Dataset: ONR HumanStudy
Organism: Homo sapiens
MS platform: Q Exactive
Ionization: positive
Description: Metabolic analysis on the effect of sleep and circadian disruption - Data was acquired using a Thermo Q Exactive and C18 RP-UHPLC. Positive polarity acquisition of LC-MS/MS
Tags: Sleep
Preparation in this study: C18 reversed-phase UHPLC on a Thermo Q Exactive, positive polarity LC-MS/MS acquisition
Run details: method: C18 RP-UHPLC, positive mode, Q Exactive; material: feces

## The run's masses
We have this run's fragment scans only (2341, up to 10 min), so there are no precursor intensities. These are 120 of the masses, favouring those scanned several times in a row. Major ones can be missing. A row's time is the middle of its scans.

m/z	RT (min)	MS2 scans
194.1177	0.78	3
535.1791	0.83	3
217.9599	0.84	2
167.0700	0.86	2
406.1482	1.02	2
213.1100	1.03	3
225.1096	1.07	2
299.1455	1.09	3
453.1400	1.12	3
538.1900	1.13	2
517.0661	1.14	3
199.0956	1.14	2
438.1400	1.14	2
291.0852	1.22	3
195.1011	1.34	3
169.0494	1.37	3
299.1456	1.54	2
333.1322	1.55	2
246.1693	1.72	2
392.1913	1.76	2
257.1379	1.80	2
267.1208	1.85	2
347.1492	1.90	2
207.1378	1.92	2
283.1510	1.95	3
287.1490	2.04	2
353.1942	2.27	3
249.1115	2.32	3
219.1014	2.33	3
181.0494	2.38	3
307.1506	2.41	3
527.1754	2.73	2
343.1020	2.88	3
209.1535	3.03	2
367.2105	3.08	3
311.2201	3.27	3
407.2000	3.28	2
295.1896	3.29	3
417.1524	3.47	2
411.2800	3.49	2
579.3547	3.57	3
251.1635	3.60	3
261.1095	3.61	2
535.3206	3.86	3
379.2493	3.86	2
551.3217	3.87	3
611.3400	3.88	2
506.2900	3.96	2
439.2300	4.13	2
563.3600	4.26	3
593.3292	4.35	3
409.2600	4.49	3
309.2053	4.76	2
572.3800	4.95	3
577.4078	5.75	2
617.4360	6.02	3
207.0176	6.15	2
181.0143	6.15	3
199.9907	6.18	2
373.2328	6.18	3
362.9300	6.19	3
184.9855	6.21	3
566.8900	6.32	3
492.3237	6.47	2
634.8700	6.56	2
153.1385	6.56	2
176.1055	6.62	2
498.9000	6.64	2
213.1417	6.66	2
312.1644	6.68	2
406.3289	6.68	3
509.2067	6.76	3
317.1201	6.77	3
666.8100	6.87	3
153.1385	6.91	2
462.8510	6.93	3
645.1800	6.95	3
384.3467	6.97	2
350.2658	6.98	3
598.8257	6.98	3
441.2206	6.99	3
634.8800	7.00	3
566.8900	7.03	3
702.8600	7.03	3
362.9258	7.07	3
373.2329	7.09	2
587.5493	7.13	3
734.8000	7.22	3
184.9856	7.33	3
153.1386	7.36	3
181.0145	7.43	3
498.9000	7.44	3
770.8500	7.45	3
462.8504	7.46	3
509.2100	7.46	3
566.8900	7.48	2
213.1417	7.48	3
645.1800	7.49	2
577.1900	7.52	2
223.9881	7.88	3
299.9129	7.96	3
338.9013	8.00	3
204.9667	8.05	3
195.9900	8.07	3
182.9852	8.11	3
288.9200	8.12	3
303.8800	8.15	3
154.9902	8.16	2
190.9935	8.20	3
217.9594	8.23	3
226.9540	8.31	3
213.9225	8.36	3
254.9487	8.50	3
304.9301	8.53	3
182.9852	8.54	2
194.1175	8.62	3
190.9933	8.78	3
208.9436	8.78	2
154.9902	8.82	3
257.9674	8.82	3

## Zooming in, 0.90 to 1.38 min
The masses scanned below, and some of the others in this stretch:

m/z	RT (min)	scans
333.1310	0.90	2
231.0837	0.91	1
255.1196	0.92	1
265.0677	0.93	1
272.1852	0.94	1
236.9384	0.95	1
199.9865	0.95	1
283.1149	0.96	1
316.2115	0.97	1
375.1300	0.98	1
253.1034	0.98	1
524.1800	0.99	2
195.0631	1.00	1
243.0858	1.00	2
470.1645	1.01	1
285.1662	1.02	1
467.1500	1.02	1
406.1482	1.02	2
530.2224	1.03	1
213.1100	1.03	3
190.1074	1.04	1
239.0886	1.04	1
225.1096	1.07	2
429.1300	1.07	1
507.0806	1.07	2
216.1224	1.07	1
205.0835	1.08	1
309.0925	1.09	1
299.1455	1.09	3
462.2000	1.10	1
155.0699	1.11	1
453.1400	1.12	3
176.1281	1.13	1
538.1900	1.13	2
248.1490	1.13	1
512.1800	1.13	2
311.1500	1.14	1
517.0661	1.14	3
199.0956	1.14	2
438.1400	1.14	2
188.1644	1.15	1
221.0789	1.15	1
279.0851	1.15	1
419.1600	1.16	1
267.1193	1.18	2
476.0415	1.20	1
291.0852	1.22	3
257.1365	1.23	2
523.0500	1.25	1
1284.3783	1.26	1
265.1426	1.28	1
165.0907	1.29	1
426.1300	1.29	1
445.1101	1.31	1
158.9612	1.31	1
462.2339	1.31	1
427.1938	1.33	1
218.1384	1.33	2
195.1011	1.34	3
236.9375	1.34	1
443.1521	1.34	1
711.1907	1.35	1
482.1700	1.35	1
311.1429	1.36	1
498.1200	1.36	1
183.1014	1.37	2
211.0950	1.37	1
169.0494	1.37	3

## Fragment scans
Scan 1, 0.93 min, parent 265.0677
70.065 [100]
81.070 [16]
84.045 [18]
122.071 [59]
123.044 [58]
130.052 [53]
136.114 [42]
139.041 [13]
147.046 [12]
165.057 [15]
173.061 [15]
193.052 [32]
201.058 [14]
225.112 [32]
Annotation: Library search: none. Formula: undetermined. By mass alone: 81.070 C6H9+, 70.065 C4H8N+. Possible markers: 70.065 (proline immonium).

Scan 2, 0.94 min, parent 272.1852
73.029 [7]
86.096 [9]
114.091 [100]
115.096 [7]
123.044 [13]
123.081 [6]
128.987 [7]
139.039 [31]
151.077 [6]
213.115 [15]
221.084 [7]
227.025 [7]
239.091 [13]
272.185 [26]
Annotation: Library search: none. Formula: undetermined. By mass alone: 86.096 C5H12N+, 73.029 C3H5O2+.

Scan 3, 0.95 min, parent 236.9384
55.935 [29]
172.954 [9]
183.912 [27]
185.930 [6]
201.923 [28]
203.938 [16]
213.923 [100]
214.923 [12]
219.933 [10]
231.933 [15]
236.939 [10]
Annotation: Reads as inorganic or metal-containing ion. Estimated probability 0.80.

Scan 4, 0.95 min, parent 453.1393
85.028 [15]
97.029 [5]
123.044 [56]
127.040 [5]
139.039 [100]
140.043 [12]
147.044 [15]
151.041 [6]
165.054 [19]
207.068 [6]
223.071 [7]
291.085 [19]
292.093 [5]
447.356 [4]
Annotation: Ion C21H25O11+, likely [M+H]+ of C21H24O11; structure open. Estimated probability 0.99.
Annotated peaks: 85.028: C4H5O2+; 97.029: C5H5O2+; 123.044: C7H7O2+; 127.040: C6H7O3+; 139.039: C7H7O3+; 147.044: C9H7O2+; 165.054: C9H9O3+; 291.085: C15H15O6+
Ranked candidates for C21H24O11 [M+H]+: 50% Catechin 7-O-glucopyranoside, OCC1OC(Oc2cc(O)c3c(c2)OC(c2ccc(O)c(O)c2)C(O)C3)C(O)C(O)C1O; 17% Catechin-5-O-glucoside, OCC1OC(Oc2cc(O)cc3c2CC(O)C(c2ccc(O)c(O)c2)O3)C(O)C(O)C1O; 7% Catechin 4'-O-glucopyranoside, OCC1OC(Oc2ccc(C3Oc4cc(O)cc(O)c4CC3O)cc2O)C(O)C(O)C1O; 5% Catechin 3'-glucoside, OCC1OC(Oc2cc(C3Oc4cc(O)cc(O)c4CC3O)ccc2O)C(O)C(O)C1O; 21% none of these

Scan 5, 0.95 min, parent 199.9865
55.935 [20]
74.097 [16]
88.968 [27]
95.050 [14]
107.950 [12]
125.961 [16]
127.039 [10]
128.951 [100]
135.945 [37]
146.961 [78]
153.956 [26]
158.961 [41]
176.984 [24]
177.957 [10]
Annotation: Reads as inorganic or metal-containing ion. Estimated probability 0.80.

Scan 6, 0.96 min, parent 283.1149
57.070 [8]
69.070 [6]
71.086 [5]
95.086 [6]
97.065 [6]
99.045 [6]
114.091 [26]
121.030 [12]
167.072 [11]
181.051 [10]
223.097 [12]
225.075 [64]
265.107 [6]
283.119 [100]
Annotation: Ion formula probably C14H19O6+. The call may need more than this one scan. Estimated probability 0.56.
Annotated peaks: 57.070: C4H9+; 69.070: C5H9+; 71.086: C5H11+; 95.086: C7H11+; 97.065: C6H9O+; 99.045: C5H7O2+; 121.030: C7H5O2+; 181.051: C9H9O4+; 223.097: C12H15O4+; 225.075: C11H13O5+; 265.107: C14H17O5+; 283.119: C14H19O6+ (precursor)

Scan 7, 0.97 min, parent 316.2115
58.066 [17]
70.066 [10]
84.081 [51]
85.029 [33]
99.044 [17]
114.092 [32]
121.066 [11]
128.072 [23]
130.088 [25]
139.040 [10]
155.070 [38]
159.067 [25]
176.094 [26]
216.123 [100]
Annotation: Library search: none. Tentative formulas, best first: C16H30NO5+ 0.56. If right, neutral C16H29NO5, [M+H]+. Under C16H30NO5+: fragments: 216.123 C10H18NO4+, 155.070 C8H11O3+, 139.040 C7H7O3+, 121.066 C8H9O+, 114.092 C6H12NO+, 99.044 C5H7O2+, 85.029 C4H5O2+, 84.081 C5H10N+, 70.066 C4H8N+, 58.066 C3H8N+.

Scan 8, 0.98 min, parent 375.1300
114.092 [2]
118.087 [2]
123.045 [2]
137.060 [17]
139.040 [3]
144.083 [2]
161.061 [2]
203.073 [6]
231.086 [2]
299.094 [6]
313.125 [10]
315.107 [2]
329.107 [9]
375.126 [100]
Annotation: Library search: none. Formula: undetermined. Losses from the precursor: C2H4O2 to 315.107. By mass alone: 118.087 C5H12NO2+.

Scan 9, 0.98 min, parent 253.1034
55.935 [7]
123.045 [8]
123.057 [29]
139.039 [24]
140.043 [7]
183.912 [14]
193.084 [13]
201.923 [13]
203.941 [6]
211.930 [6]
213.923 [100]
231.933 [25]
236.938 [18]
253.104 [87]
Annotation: Ion formula probably C8H17N2O7+. Another ion of the same compound would help confirm this. Much of the strong signal is not assigned to this ion.

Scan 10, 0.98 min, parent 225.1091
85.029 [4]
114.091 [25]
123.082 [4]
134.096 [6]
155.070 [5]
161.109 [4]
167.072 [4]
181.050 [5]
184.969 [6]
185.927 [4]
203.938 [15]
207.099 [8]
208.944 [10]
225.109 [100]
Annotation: Ion formula probably C10H18NaO4+. A better scan would help confirm this.

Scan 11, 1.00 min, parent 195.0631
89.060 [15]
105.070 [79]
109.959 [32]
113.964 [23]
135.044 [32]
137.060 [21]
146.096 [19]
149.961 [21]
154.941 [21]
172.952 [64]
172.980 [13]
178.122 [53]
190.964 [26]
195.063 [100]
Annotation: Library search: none. Formula: undetermined. By mass alone: 89.060 C4H9O2+. Possible markers: 89.060 (polyethylene glycol unit).

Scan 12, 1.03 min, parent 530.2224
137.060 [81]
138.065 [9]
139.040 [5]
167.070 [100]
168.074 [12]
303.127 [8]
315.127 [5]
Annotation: Ion C24H36NO12+, likely [M+NH4]+ of C24H32O12; structure open. Estimated probability 0.99.
Annotated peaks: 137.060: C8H9O2+; 139.040: C7H7O3+; 167.070: C9H11O3+; 303.127: C10H23O10+; 315.127: C11H23O10+

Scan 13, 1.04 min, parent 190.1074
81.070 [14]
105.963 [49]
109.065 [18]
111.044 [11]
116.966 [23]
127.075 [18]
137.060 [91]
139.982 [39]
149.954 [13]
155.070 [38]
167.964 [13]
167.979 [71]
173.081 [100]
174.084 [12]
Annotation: Ion C8H16NO4+, likely [M+NH4]+ of C8H12O4; structure open. Estimated probability 0.92.
Annotated peaks: 81.070: C6H9+; 109.065: C7H9O+; 111.044: C6H7O2+; 127.075: C7H11O2+; 137.060: C8H9O2+; 155.070: C8H11O3+; 173.081: C8H13O4+

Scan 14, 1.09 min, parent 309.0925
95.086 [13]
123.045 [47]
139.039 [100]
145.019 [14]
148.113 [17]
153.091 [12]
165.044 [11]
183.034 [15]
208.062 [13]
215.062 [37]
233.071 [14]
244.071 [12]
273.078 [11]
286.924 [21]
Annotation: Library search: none. Formula: undetermined. By mass alone: 95.086 C7H11+.

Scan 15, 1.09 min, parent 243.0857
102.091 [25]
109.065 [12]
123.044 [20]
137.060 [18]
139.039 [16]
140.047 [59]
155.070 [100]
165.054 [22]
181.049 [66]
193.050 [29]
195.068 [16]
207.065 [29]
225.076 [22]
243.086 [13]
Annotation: Ion C11H15O6+, likely [M+H]+ of C11H14O6; structure open. Estimated probability 0.97. Likely class: Organooxygen compounds.
Annotated peaks: 109.065: C7H9O+; 123.044: C7H7O2+; 137.060: C8H9O2+; 139.039: C7H7O3+; 155.070: C8H11O3+; 165.054: C9H9O3+; 181.049: C9H9O4+; 193.050: C10H9O4+; 207.065: C11H11O4+; 225.076: C11H13O5+; 243.086: C11H15O6+ (precursor)
Ranked candidates for C11H14O6 [M+H]+: 48% 2,3-dihydroxy-1-(4-hydroxy-3,5-dimethoxyphenyl)propan-1-one, COc1cc(C(=O)C(O)CO)cc(OC)c1O; 4% methyl 2-hydroxy-2-(4-hydroxy-3,5-dimethoxyphenyl)acetate, COC(=O)C(O)c1cc(OC)c(O)c(OC)c1; 48% none of these

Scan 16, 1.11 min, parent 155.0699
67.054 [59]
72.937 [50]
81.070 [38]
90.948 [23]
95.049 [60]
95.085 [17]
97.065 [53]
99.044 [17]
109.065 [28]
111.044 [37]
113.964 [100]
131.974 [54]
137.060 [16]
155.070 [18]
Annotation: Elutes with scan 13, and the two masses fit one molecule, C8H12O4, as [M+NH4]+ there and [M+H-H2O]+ here. So this ion is probably C8H11O3+.
Annotated peaks: 67.054: C5H7+; 81.070: C6H9+; 95.049: C6H7O+; 97.065: C6H9O+; 99.044: C5H7O2+; 109.065: C7H9O+; 111.044: C6H7O2+; 137.060: C8H9O2+; 155.070: C8H11O3+ (precursor)

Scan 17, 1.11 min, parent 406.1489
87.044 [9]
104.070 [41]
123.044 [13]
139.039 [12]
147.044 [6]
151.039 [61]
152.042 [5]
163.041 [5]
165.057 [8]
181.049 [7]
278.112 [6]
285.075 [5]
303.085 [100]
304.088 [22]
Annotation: Ion C20H24NO8+, likely [M+H]+ of C20H23NO8; structure open. Estimated probability 0.95.
Annotated peaks: 87.044: C4H7O2+; 104.070: C4H10NO2+; 123.044: C7H7O2+; 139.039: C7H7O3+; 147.044: C9H7O2+; 151.039: C8H7O3+; 181.049: C9H9O4+; 285.075: C16H13O5+; 303.085: C16H15O6+
Ranked candidates for C20H23NO8 [M+H]+: 20% O=C(O)CCCNCc1c(O)cc(O)c2c1OC(c1ccc(O)c(O)c1)C(O)C2 (in silico); 80% none of these

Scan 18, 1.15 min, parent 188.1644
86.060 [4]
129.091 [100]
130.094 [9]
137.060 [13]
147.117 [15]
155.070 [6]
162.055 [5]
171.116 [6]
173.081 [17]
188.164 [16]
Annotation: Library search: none. Formula: undetermined. Losses from the precursor: C3H9N to 129.091.

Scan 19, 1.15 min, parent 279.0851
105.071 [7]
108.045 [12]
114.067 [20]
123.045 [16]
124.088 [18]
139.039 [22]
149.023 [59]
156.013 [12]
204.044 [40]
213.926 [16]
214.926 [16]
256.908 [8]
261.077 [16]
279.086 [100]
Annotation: Formula C14H14O6 ([M+H]+), rings plus double bonds: 8. No structure assigned.
Annotated peaks: 105.071: C8H9+; 123.045: C7H7O2+; 139.039: C7H7O3+; 149.023: C8H5O3+; 261.077: C14H13O5+; 279.086: C14H15O6+ (precursor)

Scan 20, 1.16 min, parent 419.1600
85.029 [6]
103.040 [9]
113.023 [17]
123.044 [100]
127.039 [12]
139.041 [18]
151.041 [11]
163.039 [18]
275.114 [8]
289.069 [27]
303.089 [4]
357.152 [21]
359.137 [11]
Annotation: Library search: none. Tentative formulas, best first: C21H24FN2O6+ 0.86. If right, neutral C21H23FN2O6, [M+H]+. Under C21H24FN2O6+: assigned ions: 359.137 C19H20FN2O4+, 289.069 C15H13O6+, 151.041 C5H8FO4+, 139.041 C4H8FO4+, 103.040 C4H7O3+, 85.029 C4H5O2+. Losses from the precursor: C2H4O2 to 359.137.

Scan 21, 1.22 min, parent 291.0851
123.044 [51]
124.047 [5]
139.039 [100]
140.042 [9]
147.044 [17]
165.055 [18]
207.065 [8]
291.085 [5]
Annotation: Neutral formula C15H14O6 ([M+H]+); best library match epicatechin, SMILES Oc1cc(O)c2c(c1)OC(c1ccc(O)c(O)c1)C(O)C2. Alternative with the same formula: 3`,4,4`,5,7-Pentahydroxyflavan (Oc1cc(O)c2c(c1)OC(c1ccc(O)c(O)c1)CC2O).
Annotated peaks: 123.044: C7H7O2+; 139.039: C7H7O3+; 147.044: C9H7O2+; 165.055: C9H9O3+; 207.065: C11H11O4+; 291.085: C15H15O6+ (precursor)

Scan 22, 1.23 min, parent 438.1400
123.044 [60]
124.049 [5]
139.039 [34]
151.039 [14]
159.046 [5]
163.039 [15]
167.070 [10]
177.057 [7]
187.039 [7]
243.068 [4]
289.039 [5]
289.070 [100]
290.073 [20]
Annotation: Ion C20H24NO10+, likely [M+NH4]+ of C20H20O10; structure open. Estimated probability 0.99.
Annotated peaks: 123.044: C7H7O2+; 139.039: C7H7O3+; 151.039: C8H7O3+; 163.039: C9H7O3+; 167.070: C9H11O3+; 187.039: C11H7O3+; 289.070: C15H13O6+

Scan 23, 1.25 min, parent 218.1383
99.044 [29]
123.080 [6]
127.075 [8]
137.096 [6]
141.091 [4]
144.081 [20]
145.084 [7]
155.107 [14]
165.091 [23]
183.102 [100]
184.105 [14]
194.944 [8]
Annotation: Ion C10H20NO4+, likely [M+NH4]+ of C10H16O4; structure open. Estimated probability 0.95.
Annotated peaks: 99.044: C5H7O2+; 127.075: C7H11O2+; 137.096: C9H13O+; 141.091: C8H13O2+; 155.107: C9H15O2+; 165.091: C10H13O2+; 183.102: C10H15O3+
Ranked candidates for C10H16O4 [M+NH4]+: 32% 6,9-dioxo-decanoic acid, CC(=O)CCC(=O)CCCCC(=O)O; 5% 2-[1-(carboxymethyl)cyclohexyl]acetic acid, O=C(O)CC1(CC(=O)O)CCCCC1; 63% none of these

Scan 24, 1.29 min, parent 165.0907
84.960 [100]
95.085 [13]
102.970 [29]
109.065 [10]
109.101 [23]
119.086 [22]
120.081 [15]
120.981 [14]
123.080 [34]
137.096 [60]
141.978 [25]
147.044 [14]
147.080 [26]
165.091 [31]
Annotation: Appears at about the same time as scan 23, and together they fit one molecule, C10H16O4, as [M+NH4]+ there and [M+H-2H2O]+ here. Without that clue: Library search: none. Formula: undetermined. Losses from the precursor: H2O to 147.080, CO to 137.096, CH2O2 to 119.086. By mass alone: 120.081 C8H10N+, 119.086 C9H11+, 109.101 C8H13+. Possible markers: 120.081 (phenylalanine immonium).

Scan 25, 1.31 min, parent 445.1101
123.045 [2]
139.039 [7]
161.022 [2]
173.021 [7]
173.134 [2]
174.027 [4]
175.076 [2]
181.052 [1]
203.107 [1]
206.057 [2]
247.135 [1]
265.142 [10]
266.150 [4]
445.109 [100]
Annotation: The ion is C20H22NaO10+. A better scan would help confirm this. Estimated probability 0.94.
Annotated peaks: 123.045: C7H7O2+; 139.039: C7H7O3+; 173.021: C8H6NaO3+; 175.076: C11H11O2+; 203.107: C13H15O2+; 247.135: C15H19O3+; 445.109: C20H22NaO10+ (precursor)

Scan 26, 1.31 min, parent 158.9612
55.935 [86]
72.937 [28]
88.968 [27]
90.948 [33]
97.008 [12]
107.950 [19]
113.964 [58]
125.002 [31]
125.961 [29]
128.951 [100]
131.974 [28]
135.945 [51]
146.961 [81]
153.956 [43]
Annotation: Reads as inorganic or metal-containing ion. Estimated probability 0.80.

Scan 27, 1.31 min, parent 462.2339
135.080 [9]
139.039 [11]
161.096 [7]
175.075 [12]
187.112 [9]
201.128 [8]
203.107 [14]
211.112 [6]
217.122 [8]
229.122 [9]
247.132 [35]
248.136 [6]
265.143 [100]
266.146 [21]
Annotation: Ion C21H36NO10+, likely [M+NH4]+ of C21H32O10; structure open. Estimated probability 0.99. Likely class: Prenol lipids.
Annotated peaks: 139.039: C7H7O3+; 161.096: C11H13O+; 175.075: C11H11O2+; 187.112: C13H15O+; 201.128: C14H17O+; 203.107: C13H15O2+; 211.112: C15H15O+; 217.122: C14H17O2+; 229.122: C15H17O2+; 247.132: C15H19O3+; 265.143: C15H21O4+
Ranked candidates for C21H32O10 [M+NH4]+: 28% dihydrophaseic acid 4-O-glucoside, CC(C=CC1(O)C2(C)COC1(C)CC(OC1OC(CO)C(O)C(O)C1O)C2)=CC(=O)O; 5% CC1C2(OC3OC(CO)C(O)C(O)C3O)CC34CC(=O)OC3(CC(O)C4C)C1(C)CO2; 67% none of these

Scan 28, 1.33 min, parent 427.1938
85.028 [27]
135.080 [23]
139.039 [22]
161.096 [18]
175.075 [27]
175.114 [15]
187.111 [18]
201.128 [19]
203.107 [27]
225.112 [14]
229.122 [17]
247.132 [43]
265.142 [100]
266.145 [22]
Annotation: Appears at about the same time as scan 27, and the two masses fit one molecule, C21H32O10, as [M+NH4]+ there and [M+H-H2O]+ here. The ion is then C21H31O9+.
Annotated peaks: 85.028: C4H5O2+; 139.039: C7H7O3+; 161.096: C11H13O+; 175.075: C11H11O2+; 187.111: C13H15O+; 201.128: C14H17O+; 203.107: C13H15O2+; 225.112: C12H17O4+; 229.122: C15H17O2+; 247.132: C15H19O3+; 265.142: C15H21O4+

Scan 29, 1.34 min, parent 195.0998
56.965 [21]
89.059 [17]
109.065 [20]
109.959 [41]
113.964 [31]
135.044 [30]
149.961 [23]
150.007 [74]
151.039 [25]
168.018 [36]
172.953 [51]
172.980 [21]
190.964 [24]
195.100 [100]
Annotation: The ion is C11H15O3+. A better scan would help confirm this. Much of the strong signal is not assigned to this ion.

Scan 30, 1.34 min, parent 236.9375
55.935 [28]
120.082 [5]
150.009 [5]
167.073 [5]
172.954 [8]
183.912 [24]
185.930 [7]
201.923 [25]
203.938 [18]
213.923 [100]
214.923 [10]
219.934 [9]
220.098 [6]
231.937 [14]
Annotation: Reads as inorganic or metal-containing ion. Estimated probability 0.80.

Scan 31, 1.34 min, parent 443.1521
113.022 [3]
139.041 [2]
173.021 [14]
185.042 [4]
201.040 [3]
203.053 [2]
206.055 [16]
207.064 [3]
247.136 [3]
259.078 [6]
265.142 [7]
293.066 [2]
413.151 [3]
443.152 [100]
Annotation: Ion C18H28NaO11+, likely [M+Na]+ of C18H28O11; structure open. Estimated probability 0.96.
Annotated peaks: 173.021: C8H6NaO3+; 185.042: C6H10NaO5+; 201.040: C8H9O6+; 259.078: C9H16NaO7+; 443.152: C18H28NaO11+ (precursor)

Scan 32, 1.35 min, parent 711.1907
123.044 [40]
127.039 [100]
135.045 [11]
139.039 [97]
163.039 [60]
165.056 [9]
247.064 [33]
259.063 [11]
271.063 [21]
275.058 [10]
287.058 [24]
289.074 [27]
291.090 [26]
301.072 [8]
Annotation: Ion C35H35O16+, likely [M+H]+ of C35H34O16; structure open. Estimated probability 0.95.
Annotated peaks: 123.044: C7H7O2+; 127.039: C6H7O3+; 135.045: C8H7O2+; 139.039: C7H7O3+; 163.039: C9H7O3+; 247.064: C6H15O10+; 271.063: C8H15O10+; 289.074: C8H17O11+; 291.090: C8H19O11+; 301.072: C16H13O6+
Ranked candidates for C35H34O16 [M+H]+: 16% Oc1cc(O)c2c(c1)OC(c1ccc(O)c(O)c1)C(OC1OCC(O)C(O)C1O)C2c1c(O)cc(O)c2c1OC(c1ccc(O)c(O)c1)C(O)C2 (in silico); 6% Oc1cc(O)c2c(c1)OC(c1ccc(O)c(O)c1)C(O)C2c1c(OC2OCC(O)C(O)C2O)cc(O)c2c1OC(c1ccc(O)c(O)c1)C(O)C2; 78% none of these

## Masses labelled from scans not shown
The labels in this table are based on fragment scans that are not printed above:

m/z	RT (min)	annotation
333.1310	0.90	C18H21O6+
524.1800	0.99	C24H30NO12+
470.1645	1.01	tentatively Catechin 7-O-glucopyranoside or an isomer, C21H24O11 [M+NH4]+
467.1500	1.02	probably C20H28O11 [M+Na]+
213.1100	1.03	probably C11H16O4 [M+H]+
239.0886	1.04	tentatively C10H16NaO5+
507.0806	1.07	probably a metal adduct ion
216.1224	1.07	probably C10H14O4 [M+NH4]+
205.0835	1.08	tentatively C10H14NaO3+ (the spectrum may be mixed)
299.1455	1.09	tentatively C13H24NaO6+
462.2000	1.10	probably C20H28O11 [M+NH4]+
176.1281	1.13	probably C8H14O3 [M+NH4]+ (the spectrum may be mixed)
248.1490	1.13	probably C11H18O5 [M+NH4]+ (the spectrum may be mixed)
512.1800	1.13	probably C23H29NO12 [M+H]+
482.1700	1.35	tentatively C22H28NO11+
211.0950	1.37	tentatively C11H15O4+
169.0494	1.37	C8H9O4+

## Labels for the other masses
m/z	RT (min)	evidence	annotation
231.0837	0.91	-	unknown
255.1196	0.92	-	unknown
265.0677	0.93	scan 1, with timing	probably [M+Na]+ of the molecule that gives 243.0858 (C11H14O6)
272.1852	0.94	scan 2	unknown
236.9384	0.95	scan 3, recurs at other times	probably an inorganic or metal-containing ion (perhaps background, or a peak's tail)
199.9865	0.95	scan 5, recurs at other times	probably an inorganic or metal-containing ion (perhaps background, or a peak's tail)
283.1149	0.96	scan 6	tentatively C14H19O6+
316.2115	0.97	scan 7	unknown
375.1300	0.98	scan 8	unknown
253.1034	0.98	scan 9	tentatively C8H17N2O7+ (the spectrum may be mixed)
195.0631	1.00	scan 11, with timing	probably [M+Na]+ of the molecule that gives 190.1074 (C8H12O4)
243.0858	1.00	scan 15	probably C11H14O6 [M+H]+
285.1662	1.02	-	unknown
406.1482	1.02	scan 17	probably C20H23NO8 [M+H]+
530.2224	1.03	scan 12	probably C24H32O12 [M+NH4]+
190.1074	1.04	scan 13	probably C8H12O4 [M+NH4]+
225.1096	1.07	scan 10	tentatively C10H18NaO4+
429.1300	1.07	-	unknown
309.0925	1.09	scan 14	unknown
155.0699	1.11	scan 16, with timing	probably [M+H-H2O]+ of the molecule that gives 190.1074 (C8H12O4)
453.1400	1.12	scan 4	probably C21H24O11 [M+H]+
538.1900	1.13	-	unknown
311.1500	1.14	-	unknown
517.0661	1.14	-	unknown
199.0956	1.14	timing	probably [M+H]+ of the molecule that gives 216.1224 (C10H14O4)
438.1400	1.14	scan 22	probably C20H20O10 [M+NH4]+
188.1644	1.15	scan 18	unknown
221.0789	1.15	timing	probably [M+Na]+ of the molecule that gives 216.1224 (C10H14O4)
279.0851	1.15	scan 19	probably C14H14O6 [M+H]+
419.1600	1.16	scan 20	unknown
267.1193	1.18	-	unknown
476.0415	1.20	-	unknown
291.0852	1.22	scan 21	putatively epicatechin or an isomer, C15H14O6 [M+H]+
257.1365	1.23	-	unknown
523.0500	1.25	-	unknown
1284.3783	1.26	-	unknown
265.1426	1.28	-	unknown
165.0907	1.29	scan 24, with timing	probably [M+H-2H2O]+ of the molecule that gives 218.1384 (C10H16O4)
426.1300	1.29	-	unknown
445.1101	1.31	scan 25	probably C20H22NaO10+
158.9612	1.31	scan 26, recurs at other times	probably an inorganic or metal-containing ion (perhaps background, or a peak's tail)
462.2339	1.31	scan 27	probably C21H32O10 [M+NH4]+
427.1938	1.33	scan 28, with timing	probably [M+H-H2O]+ of the molecule that gives 462.2339 (C21H32O10)
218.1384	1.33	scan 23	probably C10H16O4 [M+NH4]+
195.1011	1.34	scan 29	probably C11H15O3+ (the spectrum may be mixed)
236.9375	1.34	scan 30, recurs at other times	probably an inorganic or metal-containing ion (perhaps background, or a peak's tail)
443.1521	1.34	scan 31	probably C18H28O11 [M+Na]+
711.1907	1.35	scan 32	probably C35H34O16 [M+H]+
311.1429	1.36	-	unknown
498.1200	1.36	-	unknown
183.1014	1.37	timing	probably [M+H-H2O]+ of the molecule that gives 218.1384 (C10H16O4)

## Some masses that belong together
- At 1.00 min, 2 masses probably come from one molecule, C11H14O6: 243.0858 [M+H]+ and 265.0677 [M+Na]+.
- At 1.04 min, 3 masses probably come from one molecule, C8H12O4: 190.1074 [M+NH4]+, 195.0631 [M+Na]+ and 155.0699 [M+H-H2O]+.
- At 1.07 min, 3 masses probably come from one molecule, C10H14O4: 216.1224 [M+NH4]+, 199.0956 [M+H]+ and 221.0789 [M+Na]+.
- At 1.31 min, 2 masses probably come from one molecule, C21H32O10: 462.2339 [M+NH4]+ and 427.1938 [M+H-H2O]+.
- At 1.33 min, 3 masses probably come from one molecule, C10H16O4: 218.1384 [M+NH4]+, 183.1014 [M+H-H2O]+ and 165.0907 [M+H-2H2O]+.